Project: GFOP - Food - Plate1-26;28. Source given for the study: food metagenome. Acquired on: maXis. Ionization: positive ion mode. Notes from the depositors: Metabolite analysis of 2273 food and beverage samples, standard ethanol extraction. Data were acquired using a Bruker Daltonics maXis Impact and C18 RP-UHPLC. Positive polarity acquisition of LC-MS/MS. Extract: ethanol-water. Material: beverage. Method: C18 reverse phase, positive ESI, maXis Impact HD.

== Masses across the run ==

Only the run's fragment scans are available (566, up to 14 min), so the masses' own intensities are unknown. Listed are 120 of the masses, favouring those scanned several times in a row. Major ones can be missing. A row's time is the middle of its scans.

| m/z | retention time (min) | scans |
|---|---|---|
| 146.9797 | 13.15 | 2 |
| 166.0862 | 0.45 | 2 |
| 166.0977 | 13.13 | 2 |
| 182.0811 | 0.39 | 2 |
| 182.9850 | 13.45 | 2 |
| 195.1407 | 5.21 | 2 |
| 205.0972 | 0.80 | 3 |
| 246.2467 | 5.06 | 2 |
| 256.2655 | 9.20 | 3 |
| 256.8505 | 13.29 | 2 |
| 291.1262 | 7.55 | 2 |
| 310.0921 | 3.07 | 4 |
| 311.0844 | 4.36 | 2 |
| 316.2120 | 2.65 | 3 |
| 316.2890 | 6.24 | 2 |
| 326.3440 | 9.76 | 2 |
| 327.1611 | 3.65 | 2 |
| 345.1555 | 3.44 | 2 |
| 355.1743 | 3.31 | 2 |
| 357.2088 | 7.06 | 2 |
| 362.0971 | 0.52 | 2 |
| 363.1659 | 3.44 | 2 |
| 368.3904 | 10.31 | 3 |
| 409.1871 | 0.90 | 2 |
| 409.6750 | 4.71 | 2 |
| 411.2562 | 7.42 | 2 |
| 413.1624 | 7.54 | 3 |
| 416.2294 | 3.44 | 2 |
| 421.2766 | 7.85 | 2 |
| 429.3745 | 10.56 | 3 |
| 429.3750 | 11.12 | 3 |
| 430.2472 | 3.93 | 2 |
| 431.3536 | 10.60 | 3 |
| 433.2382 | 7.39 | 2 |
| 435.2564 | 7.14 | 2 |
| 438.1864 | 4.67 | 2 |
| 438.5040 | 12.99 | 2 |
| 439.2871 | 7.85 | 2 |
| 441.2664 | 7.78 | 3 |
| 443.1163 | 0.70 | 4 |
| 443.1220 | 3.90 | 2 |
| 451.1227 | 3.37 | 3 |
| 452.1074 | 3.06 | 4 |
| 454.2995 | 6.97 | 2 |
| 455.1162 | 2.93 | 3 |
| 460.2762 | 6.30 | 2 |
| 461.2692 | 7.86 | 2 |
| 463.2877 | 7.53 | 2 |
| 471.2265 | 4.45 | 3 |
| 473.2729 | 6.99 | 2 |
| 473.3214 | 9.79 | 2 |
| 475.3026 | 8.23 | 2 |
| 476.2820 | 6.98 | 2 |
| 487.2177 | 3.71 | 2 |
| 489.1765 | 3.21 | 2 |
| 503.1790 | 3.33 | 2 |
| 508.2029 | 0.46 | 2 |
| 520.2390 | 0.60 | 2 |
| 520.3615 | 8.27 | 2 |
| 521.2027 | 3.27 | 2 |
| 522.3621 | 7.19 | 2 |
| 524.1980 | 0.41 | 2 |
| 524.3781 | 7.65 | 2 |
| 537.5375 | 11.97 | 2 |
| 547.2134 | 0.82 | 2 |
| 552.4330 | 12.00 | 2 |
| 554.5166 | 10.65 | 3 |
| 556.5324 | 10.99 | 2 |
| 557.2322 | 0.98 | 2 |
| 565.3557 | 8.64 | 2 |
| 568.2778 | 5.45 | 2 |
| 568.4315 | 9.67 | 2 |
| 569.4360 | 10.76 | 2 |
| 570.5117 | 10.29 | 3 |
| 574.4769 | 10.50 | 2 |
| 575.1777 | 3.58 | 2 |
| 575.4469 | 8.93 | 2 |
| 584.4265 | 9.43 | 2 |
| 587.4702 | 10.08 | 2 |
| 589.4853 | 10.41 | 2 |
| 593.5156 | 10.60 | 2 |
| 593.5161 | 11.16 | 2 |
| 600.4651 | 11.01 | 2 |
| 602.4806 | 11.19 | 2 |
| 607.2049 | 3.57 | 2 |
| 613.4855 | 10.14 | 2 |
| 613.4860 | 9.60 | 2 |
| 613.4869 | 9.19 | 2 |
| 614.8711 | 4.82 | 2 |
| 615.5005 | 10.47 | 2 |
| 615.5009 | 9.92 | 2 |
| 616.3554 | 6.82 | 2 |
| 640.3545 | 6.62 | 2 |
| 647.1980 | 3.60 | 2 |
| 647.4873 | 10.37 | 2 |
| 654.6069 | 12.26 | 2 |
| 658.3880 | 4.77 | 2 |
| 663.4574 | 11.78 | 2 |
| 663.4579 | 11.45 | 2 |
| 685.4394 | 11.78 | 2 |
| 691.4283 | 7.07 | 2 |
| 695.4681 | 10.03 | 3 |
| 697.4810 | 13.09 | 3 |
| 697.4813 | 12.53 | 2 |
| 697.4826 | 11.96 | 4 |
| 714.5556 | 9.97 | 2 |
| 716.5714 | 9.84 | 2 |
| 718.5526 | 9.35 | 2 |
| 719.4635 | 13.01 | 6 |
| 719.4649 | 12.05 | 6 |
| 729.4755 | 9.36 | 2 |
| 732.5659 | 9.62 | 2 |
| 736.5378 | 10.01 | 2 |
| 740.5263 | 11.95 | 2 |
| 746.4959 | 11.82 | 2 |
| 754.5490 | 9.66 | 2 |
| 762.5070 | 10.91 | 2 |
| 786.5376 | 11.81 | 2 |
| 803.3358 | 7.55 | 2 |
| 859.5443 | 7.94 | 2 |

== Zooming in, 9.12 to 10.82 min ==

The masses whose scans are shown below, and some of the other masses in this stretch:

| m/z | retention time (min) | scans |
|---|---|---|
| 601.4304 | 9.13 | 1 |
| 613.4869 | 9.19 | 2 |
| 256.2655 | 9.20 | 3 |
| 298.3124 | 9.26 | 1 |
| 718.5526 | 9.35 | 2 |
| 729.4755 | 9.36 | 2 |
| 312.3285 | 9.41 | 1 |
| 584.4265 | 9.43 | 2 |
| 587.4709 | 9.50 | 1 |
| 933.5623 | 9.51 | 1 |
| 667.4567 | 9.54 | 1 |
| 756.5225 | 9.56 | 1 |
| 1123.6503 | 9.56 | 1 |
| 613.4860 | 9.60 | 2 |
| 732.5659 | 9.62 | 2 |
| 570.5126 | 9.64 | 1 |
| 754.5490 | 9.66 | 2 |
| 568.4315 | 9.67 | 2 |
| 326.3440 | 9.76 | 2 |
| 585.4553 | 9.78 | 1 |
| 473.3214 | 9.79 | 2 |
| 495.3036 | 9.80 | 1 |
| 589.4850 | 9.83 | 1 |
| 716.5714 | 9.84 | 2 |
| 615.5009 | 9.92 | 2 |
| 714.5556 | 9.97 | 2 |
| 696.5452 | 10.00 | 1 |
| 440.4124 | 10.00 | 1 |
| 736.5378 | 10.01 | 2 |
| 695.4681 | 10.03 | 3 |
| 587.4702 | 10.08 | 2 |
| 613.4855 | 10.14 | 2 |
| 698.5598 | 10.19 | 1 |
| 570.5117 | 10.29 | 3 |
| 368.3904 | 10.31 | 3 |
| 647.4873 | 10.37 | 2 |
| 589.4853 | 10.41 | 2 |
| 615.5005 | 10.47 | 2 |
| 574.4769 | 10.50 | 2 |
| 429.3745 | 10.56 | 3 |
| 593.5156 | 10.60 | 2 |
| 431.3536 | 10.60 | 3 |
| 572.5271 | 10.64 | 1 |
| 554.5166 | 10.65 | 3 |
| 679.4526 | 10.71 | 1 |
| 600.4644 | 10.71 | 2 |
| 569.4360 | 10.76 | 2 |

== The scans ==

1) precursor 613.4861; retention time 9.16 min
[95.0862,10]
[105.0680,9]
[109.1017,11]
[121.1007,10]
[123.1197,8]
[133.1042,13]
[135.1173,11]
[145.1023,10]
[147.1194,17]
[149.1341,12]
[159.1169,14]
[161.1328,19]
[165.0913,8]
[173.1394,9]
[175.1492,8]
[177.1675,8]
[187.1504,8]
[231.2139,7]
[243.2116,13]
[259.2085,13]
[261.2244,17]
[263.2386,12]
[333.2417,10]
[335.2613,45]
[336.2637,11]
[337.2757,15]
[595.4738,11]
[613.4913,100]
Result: Mass differences fit H2O to 595.4738. By mass alone: 161.1328 C12H17+, 159.1169 C12H15+, 135.1173 C10H15+, 121.1007 C9H13+, 109.1017 C8H13+, 95.0862 C7H11+. Formula: undetermined. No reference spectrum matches.

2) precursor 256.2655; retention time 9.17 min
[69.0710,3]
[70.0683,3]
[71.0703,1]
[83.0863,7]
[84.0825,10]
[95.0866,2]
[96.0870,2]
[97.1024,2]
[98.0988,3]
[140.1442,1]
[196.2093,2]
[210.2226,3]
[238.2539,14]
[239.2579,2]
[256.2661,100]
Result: Mass differences fit H2O to 238.2539, C2H6O to 210.2226. By mass alone: 140.1442 C9H18N+, 83.0863 C6H11+. Formula: undetermined. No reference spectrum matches.

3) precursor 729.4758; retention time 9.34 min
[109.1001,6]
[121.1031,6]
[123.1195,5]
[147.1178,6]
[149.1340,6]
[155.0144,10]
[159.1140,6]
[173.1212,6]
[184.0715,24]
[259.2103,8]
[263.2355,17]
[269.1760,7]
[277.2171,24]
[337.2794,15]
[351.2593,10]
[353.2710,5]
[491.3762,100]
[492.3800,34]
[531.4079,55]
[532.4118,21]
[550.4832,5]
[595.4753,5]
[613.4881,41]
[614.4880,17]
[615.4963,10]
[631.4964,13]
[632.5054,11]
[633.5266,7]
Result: Mass differences fit H3PO4 to 631.4964. By mass alone: 147.1178 C11H15+. Formula: undetermined. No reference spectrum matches.

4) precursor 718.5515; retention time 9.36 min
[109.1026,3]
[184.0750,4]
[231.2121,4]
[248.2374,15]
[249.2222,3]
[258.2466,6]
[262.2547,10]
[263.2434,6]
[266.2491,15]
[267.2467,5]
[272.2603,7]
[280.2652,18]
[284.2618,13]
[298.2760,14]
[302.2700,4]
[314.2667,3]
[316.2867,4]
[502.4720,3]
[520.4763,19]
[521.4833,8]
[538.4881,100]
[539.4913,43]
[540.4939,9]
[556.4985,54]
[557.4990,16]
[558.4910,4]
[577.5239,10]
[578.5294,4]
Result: Mass differences fit C6H10O5 to 556.4985, C6H12O6 to 538.4881. Formula: undetermined. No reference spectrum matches.

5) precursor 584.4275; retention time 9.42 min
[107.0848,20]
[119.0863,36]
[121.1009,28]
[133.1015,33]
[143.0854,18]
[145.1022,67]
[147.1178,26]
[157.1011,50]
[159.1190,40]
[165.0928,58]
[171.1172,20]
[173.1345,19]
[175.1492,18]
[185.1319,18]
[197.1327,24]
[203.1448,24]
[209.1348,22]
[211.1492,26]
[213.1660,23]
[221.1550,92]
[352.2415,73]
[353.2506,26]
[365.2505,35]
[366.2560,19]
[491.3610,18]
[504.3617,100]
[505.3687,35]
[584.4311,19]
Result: By mass alone: 171.1172 C13H15+, 157.1011 C12H13+, 147.1178 C11H15+, 145.1022 C11H13+, 143.0854 C11H11+, 133.1015 C10H13+, 121.1009 C9H13+, 119.0863 C9H11+. Formula: undetermined. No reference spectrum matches.

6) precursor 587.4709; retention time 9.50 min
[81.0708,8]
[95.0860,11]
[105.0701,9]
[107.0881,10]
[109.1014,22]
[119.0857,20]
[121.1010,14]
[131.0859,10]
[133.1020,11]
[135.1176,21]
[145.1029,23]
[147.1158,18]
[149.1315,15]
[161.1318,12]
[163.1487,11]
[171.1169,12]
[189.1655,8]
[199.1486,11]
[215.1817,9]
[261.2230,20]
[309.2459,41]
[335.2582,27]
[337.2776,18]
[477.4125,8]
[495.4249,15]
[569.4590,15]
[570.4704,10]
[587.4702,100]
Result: Composition C37H63O5+; not identified further. (p = 0.98).
Fragment ions:
587.4702 C37H63O5+ precursor
569.4590 C37H61O4+
335.2582 C21H35O3+
261.2230 C18H29O+
199.1486 C15H19+
171.1169 C13H15+
163.1487 C12H19+
161.1318 C12H17+
149.1315 C11H17+
147.1158 C11H15+
135.1176 C10H15+
133.1020 C10H13+
131.0859 C10H11+
121.1010 C9H13+
119.0857 C9H11+
109.1014 C8H13+
105.0701 C8H9+
95.0860 C7H11+
81.0708 C6H9+

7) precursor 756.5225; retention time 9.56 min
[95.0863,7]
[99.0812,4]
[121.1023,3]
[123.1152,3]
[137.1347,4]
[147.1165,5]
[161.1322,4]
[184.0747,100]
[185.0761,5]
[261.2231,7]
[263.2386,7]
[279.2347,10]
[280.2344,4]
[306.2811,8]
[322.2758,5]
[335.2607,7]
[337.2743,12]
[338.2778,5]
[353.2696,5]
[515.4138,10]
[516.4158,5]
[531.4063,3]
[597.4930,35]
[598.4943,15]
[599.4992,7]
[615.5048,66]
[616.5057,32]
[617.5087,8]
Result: Composition C41H75NO9P+; not identified further. (p = 1.00).
Fragment ions:
353.2696 C21H37O4+
337.2743 C21H37O3+
322.2758 C20H36NO2+
306.2811 C20H36NO+
263.2386 C18H31O+
261.2231 C18H29O+
184.0747 C12H10NO+
147.1165 C11H15+
95.0863 C7H11+

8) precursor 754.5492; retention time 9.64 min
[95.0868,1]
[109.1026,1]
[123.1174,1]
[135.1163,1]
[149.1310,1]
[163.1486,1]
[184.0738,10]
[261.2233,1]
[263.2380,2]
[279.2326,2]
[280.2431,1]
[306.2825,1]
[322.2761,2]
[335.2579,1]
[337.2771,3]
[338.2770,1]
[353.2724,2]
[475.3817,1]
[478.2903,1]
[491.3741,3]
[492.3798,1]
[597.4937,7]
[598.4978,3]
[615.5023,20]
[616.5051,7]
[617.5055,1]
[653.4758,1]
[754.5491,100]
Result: By mass alone: 135.1163 C10H15+, 123.1174 C9H15+. Formula: undetermined. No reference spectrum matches.

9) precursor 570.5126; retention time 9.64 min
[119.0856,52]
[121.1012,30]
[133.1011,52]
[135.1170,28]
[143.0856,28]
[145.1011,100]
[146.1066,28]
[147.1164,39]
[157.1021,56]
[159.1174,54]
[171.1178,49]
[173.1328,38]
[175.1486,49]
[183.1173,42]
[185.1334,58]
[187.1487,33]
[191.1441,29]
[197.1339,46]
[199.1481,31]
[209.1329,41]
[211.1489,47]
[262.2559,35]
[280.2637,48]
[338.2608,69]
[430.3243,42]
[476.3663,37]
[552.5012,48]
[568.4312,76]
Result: Mass differences fit H2O to 552.5012. By mass alone: 173.1328 C13H17+, 171.1178 C13H15+, 159.1174 C12H15+, 157.1021 C12H13+, 147.1164 C11H15+, 145.1011 C11H13+, 143.0856 C11H11+, 135.1170 C10H15+, 133.1011 C10H13+, 121.1012 C9H13+, 119.0856 C9H11+. Formula: undetermined. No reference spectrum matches.

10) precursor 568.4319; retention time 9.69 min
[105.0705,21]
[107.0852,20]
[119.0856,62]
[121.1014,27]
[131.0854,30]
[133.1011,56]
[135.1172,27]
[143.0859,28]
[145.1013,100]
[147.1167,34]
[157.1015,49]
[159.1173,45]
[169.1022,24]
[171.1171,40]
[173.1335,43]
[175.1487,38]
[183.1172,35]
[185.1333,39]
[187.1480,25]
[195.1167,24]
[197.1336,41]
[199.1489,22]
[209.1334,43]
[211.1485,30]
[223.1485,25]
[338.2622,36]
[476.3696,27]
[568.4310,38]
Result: By mass alone: 173.1335 C13H17+, 171.1171 C13H15+, 169.1022 C13H13+, 159.1173 C12H15+, 157.1015 C12H13+, 147.1167 C11H15+, 145.1013 C11H13+, 143.0859 C11H11+, 135.1172 C10H15+, 133.1011 C10H13+, 131.0854 C10H11+, 121.1014 C9H13+, 119.0856 C9H11+, 107.0852 C8H11+, 105.0705 C8H9+. Ranked ion formulas (unconfirmed): C31H58N3O6+, score 0.17. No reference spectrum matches.

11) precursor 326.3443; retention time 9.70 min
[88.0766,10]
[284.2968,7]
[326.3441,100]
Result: Composition C21H44NO+; not identified further. A better scan would help confirm this. (p = 0.91).
Candidates for C21H43NO [M+H]+, with the chance of each:
N-propan-2-yloctadecanamide, CCCCCCCCCCCCCCCCCC(=O)NC(C)C (18%)
16-methyl-N-propan-2-ylheptadecanamide, CC(C)CCCCCCCCCCCCCCC(=O)NC(C)C (6%)
not listed (76%)
Fragment ions:
326.3441 C21H44NO+ precursor
88.0766 C4H10NO+

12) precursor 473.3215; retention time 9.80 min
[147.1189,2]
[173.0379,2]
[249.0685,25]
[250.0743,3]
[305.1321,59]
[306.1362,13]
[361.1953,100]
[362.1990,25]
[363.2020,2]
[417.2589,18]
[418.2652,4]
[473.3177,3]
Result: Likely formula C29H45O3P ([M+H]+, ion C29H46O3P+).

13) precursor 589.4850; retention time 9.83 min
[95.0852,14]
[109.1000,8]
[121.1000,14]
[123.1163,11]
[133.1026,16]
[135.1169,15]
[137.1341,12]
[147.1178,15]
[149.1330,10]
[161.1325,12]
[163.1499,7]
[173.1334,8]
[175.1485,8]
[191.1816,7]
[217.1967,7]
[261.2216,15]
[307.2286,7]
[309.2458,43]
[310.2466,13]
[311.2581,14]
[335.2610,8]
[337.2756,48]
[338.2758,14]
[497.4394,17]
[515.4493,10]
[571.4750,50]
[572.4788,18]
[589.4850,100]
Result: Likely formula C37H64O5 ([M+H]+, ion C37H65O5+). (p = 0.99).
Fragment ions:
589.4850 C37H65O5+ precursor
571.4750 C37H63O4+
515.4493 C34H59O3+
337.2756 C21H37O3+
311.2581 C19H35O3+
307.2286 C19H31O3+
261.2216 C18H29O+
175.1485 C13H19+
173.1334 C13H17+
161.1325 C12H17+
149.1330 C11H17+
147.1178 C11H15+
135.1169 C10H15+
123.1163 C9H15+
121.1000 C9H13+
109.1000 C8H13+
95.0852 C7H11+

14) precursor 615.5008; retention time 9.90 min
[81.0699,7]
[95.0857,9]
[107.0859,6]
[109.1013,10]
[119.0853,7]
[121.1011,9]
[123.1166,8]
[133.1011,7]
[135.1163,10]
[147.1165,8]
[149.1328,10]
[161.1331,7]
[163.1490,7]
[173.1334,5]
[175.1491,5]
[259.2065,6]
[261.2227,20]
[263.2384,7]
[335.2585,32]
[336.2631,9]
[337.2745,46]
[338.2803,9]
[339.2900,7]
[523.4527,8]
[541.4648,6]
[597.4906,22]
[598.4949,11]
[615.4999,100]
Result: Composition C39H67O5+; not identified further. (p = 1.00). Likely class: Glycerolipids.
Fragment ions:
615.4999 C39H67O5+ precursor
597.4906 C39H65O4+
541.4648 C36H61O3+
523.4527 C36H59O2+
339.2900 C21H39O3+
337.2745 C21H37O3+
335.2585 C21H35O3+
263.2384 C18H31O+
261.2227 C18H29O+
259.2065 C18H27O+
175.1491 C13H19+
173.1334 C13H17+
163.1490 C12H19+
161.1331 C12H17+
149.1328 C11H17+
147.1165 C11H15+
135.1163 C10H15+
133.1011 C10H13+
123.1166 C9H15+
121.1011 C9H13+
119.0853 C9H11+
109.1013 C8H13+
107.0859 C8H11+
95.0857 C7H11+
81.0699 C6H9+

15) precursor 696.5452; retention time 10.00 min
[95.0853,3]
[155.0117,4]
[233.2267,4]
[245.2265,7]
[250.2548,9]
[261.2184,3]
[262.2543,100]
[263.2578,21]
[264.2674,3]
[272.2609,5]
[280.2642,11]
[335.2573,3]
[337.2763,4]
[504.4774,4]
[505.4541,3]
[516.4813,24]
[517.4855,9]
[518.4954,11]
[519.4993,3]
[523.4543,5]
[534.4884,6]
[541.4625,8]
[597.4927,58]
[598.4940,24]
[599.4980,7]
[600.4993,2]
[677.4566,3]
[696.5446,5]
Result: Tentatively the lipid HexCer 34:3;O2 (C40H73NO8, [M+H]+). (p = 0.64).
Fragment ions:
696.5446 C40H74NO8+ precursor
534.4884 C34H64NO3+
518.4954 C34H64NO2+
504.4774 C33H62NO2+
280.2642 C18H34NO+
262.2543 C18H32N+
245.2265 C18H29+
233.2267 C17H29+

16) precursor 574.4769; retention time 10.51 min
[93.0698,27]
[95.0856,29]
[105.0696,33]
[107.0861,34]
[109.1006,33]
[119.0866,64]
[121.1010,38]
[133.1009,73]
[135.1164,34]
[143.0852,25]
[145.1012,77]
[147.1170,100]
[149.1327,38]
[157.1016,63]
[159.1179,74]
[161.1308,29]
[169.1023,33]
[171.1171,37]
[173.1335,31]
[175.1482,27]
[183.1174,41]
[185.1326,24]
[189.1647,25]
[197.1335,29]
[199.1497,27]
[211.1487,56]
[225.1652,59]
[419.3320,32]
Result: By mass alone: 173.1335 C13H17+, 171.1171 C13H15+, 159.1179 C12H15+, 157.1016 C12H13+, 149.1327 C11H17+, 147.1170 C11H15+, 145.1012 C11H13+, 143.0852 C11H11+, 135.1164 C10H15+, 133.1009 C10H13+, 121.1010 C9H13+, 119.0866 C9H11+, 109.1006 C8H13+, 107.0861 C8H11+, 105.0696 C8H9+, 95.0856 C7H11+, 93.0698 C7H9+. Formula: undetermined. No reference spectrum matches.

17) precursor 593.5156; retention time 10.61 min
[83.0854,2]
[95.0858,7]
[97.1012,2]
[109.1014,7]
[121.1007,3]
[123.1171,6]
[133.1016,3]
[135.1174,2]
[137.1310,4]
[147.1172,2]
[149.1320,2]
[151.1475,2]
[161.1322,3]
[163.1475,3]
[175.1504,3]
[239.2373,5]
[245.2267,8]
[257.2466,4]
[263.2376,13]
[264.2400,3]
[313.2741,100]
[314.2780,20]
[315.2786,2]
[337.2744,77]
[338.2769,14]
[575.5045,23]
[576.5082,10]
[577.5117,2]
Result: Likely formula C37H68O5 ([M+H]+, ion C37H69O5+). (p = 1.00). Likely class: Glycerolipids.
Fragment ions:
575.5045 C37H67O4+
337.2744 C21H37O3+
313.2741 C19H37O3+
263.2376 C18H31O+
245.2267 C18H29+
239.2373 C16H31O+
123.1171 C9H15+
109.1014 C8H13+
95.0858 C7H11+

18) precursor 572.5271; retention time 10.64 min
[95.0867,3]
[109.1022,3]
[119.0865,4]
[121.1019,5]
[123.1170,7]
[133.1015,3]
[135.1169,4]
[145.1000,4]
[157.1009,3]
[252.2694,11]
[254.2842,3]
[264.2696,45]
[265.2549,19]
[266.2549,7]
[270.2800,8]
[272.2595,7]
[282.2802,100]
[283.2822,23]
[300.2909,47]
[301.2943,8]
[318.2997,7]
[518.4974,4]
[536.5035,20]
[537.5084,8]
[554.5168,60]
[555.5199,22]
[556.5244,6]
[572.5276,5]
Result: Likely formula C34H69NO5 ([M+H]+, ion C34H70NO5+). (p = 0.98).
Fragment ions:
572.5276 C34H70NO5+ precursor
554.5168 C34H68NO4+
536.5035 C34H66NO3+
318.2997 C18H40NO3+
300.2909 C18H38NO2+
282.2802 C18H36NO+
272.2595 C16H34NO2+
270.2800 C17H36NO+
264.2696 C18H34N+
252.2694 C17H34N+
123.1170 C9H15+
121.1019 C9H13+

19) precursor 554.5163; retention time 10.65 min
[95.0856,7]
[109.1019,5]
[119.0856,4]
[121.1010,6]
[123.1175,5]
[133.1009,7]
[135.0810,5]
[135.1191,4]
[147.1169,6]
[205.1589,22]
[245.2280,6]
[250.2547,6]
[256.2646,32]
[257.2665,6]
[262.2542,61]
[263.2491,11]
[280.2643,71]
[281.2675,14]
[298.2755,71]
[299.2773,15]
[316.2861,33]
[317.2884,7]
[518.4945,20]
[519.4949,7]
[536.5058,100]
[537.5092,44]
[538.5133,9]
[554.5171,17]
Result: Composition C34H68NO4+; not identified further. (p = 1.00).
Fragment ions:
554.5171 C34H68NO4+ precursor
536.5058 C34H66NO3+
518.4945 C34H64NO2+
316.2861 C18H38NO3+
298.2755 C18H36NO2+
280.2643 C18H34NO+
262.2542 C18H32N+
256.2646 C16H34NO+
245.2280 C18H29+
205.1589 C14H21O+
147.1169 C11H15+
135.0810 C9H11O+
133.1009 C10H13+
123.1175 C9H15+
121.1010 C9H13+
119.0856 C9H11+
109.1019 C8H13+
95.0856 C7H11+

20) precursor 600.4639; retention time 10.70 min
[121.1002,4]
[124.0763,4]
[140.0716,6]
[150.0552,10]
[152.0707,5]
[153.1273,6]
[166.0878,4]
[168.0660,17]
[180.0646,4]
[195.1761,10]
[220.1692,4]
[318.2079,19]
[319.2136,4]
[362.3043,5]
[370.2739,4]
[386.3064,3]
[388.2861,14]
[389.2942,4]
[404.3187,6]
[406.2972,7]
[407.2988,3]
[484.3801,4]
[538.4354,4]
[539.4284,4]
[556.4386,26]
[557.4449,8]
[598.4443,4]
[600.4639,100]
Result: Ranked ion formulas (unconfirmed): C37H62NO5+, score 0.55. Assuming C37H62NO5+: fragment formulas: 556.4386 C35H58NO4+, 484.3801 C31H50NO3+, 406.2972 C24H40NO4+, 388.2861 C24H38NO3+, 386.3064 C25H40NO2+, 370.2739 C24H36NO2+, 362.3043 C23H40NO2+, 318.2079 C19H28NO3+, 220.1692 C14H22NO+, 180.0646 C9H10NO3+, 168.0660 C8H10NO3+, 153.1273 C10H17O+, 152.0707 C8H10NO2+, 150.0552 C8H8NO2+, 121.1002 C9H13+. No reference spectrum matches.

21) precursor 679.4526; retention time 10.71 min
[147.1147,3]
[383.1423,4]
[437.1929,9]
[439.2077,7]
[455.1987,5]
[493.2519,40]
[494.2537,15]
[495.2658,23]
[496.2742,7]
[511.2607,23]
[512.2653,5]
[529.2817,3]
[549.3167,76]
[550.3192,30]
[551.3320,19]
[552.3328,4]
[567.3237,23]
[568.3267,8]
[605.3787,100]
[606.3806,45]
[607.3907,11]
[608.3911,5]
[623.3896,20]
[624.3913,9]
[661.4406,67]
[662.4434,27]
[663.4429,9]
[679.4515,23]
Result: Mass differences fit H2O to 661.4406, C4H8 to 623.3896. Ranked ion formulas (unconfirmed): C49H59O2+, score 0.39. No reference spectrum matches.

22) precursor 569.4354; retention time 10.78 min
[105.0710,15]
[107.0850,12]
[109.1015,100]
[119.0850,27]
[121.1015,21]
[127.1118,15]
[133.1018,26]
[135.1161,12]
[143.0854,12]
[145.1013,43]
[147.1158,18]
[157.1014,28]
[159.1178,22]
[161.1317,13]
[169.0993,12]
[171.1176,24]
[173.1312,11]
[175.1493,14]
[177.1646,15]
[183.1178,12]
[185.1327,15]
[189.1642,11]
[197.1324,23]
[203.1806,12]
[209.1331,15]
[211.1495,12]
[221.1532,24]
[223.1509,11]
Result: Likely formula C40H56O2 ([M+H]+, ion C40H57O2+). (p = 0.91).
Fragment ions:
221.1532 C14H21O2+
211.1495 C16H19+
209.1331 C16H17+
203.1806 C15H23+
197.1324 C15H17+
189.1642 C14H21+
185.1327 C14H17+
183.1178 C14H15+
177.1646 C13H21+
175.1493 C13H19+
173.1312 C13H17+
171.1176 C13H15+
161.1317 C12H17+
159.1178 C12H15+
157.1014 C12H13+
147.1158 C11H15+
145.1013 C11H13+
143.0854 C11H11+
135.1161 C10H15+
133.1018 C10H13+
127.1118 C8H15O+
121.1015 C9H13+
119.0850 C9H11+
109.1015 C8H13+
107.0850 C8H11+
105.0710 C8H9+

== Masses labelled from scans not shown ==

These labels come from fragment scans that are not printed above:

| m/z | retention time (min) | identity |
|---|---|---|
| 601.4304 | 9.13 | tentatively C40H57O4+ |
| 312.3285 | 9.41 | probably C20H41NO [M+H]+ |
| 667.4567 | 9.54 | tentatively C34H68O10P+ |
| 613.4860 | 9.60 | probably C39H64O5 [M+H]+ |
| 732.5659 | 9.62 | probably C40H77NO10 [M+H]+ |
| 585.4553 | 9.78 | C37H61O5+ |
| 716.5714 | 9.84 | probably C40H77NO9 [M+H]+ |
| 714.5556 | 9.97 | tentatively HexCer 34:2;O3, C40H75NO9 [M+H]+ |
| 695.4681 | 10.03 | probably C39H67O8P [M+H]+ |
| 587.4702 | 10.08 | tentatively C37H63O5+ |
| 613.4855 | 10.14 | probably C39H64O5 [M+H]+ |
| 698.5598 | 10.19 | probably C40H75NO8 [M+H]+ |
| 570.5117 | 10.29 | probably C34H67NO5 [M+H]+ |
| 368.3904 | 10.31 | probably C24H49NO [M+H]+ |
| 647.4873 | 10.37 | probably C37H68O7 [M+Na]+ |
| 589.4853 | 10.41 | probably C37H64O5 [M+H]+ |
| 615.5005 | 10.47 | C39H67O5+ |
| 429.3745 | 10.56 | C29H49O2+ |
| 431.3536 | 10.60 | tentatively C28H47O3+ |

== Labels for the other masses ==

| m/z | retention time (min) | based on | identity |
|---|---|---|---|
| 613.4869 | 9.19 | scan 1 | not assigned |
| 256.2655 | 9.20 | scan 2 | not assigned |
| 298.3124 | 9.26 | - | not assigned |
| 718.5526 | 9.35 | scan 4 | not assigned |
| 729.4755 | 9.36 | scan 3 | not assigned |
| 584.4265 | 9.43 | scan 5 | not assigned |
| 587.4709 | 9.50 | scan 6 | C37H63O5+ |
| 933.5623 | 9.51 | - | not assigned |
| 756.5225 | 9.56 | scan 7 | C41H75NO9P+ |
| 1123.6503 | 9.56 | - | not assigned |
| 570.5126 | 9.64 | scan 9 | not assigned |
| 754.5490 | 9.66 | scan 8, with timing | probably [M+Na]+ of the molecule that gives 732.5659 (C40H77NO10) |
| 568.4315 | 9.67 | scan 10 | not assigned |
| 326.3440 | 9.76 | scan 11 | probably C21H44NO+ |
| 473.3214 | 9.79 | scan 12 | probably C29H45O3P [M+H]+ |
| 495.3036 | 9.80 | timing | probably [M+Na]+ of the molecule that gives 473.3214 (C29H45O3P) |
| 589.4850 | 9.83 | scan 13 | probably C37H64O5 [M+H]+ |
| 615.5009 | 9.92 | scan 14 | C39H67O5+ |
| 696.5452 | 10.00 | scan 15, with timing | tentatively HexCer 34:3;O2, C40H73NO8 [M+H]+, though it may just be [M+H-H2O]+ of the molecule that gives 714.5556 (tentatively HexCer 34:2;O3) |
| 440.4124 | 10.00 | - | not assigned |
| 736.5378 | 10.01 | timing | probably [M+Na]+ of the molecule that gives 714.5556 (tentatively HexCer 34:2;O3) |
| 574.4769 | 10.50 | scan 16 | not assigned |
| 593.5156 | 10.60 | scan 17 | probably C37H68O5 [M+H]+ |
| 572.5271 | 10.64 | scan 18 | probably C34H69NO5 [M+H]+ |
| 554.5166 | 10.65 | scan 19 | C34H68NO4+ |
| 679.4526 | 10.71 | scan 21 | not assigned |
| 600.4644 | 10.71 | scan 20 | not assigned |
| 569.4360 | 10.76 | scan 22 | probably C40H56O2 [M+H]+ |

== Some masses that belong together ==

- At 9.62 min, 2 masses probably come from one molecule, C40H77NO10: 732.5659 [M+H]+ and 754.5490 [M+Na]+.
- At 9.79 min, 2 masses probably come from one molecule, C29H45O3P: 473.3214 [M+H]+ and 495.3036 [M+Na]+.
- At 9.97 min, 2 masses probably come from one molecule, tentatively HexCer 34:2;O3 (C40H75NO9): 714.5556 [M+H]+ and 736.5378 [M+Na]+.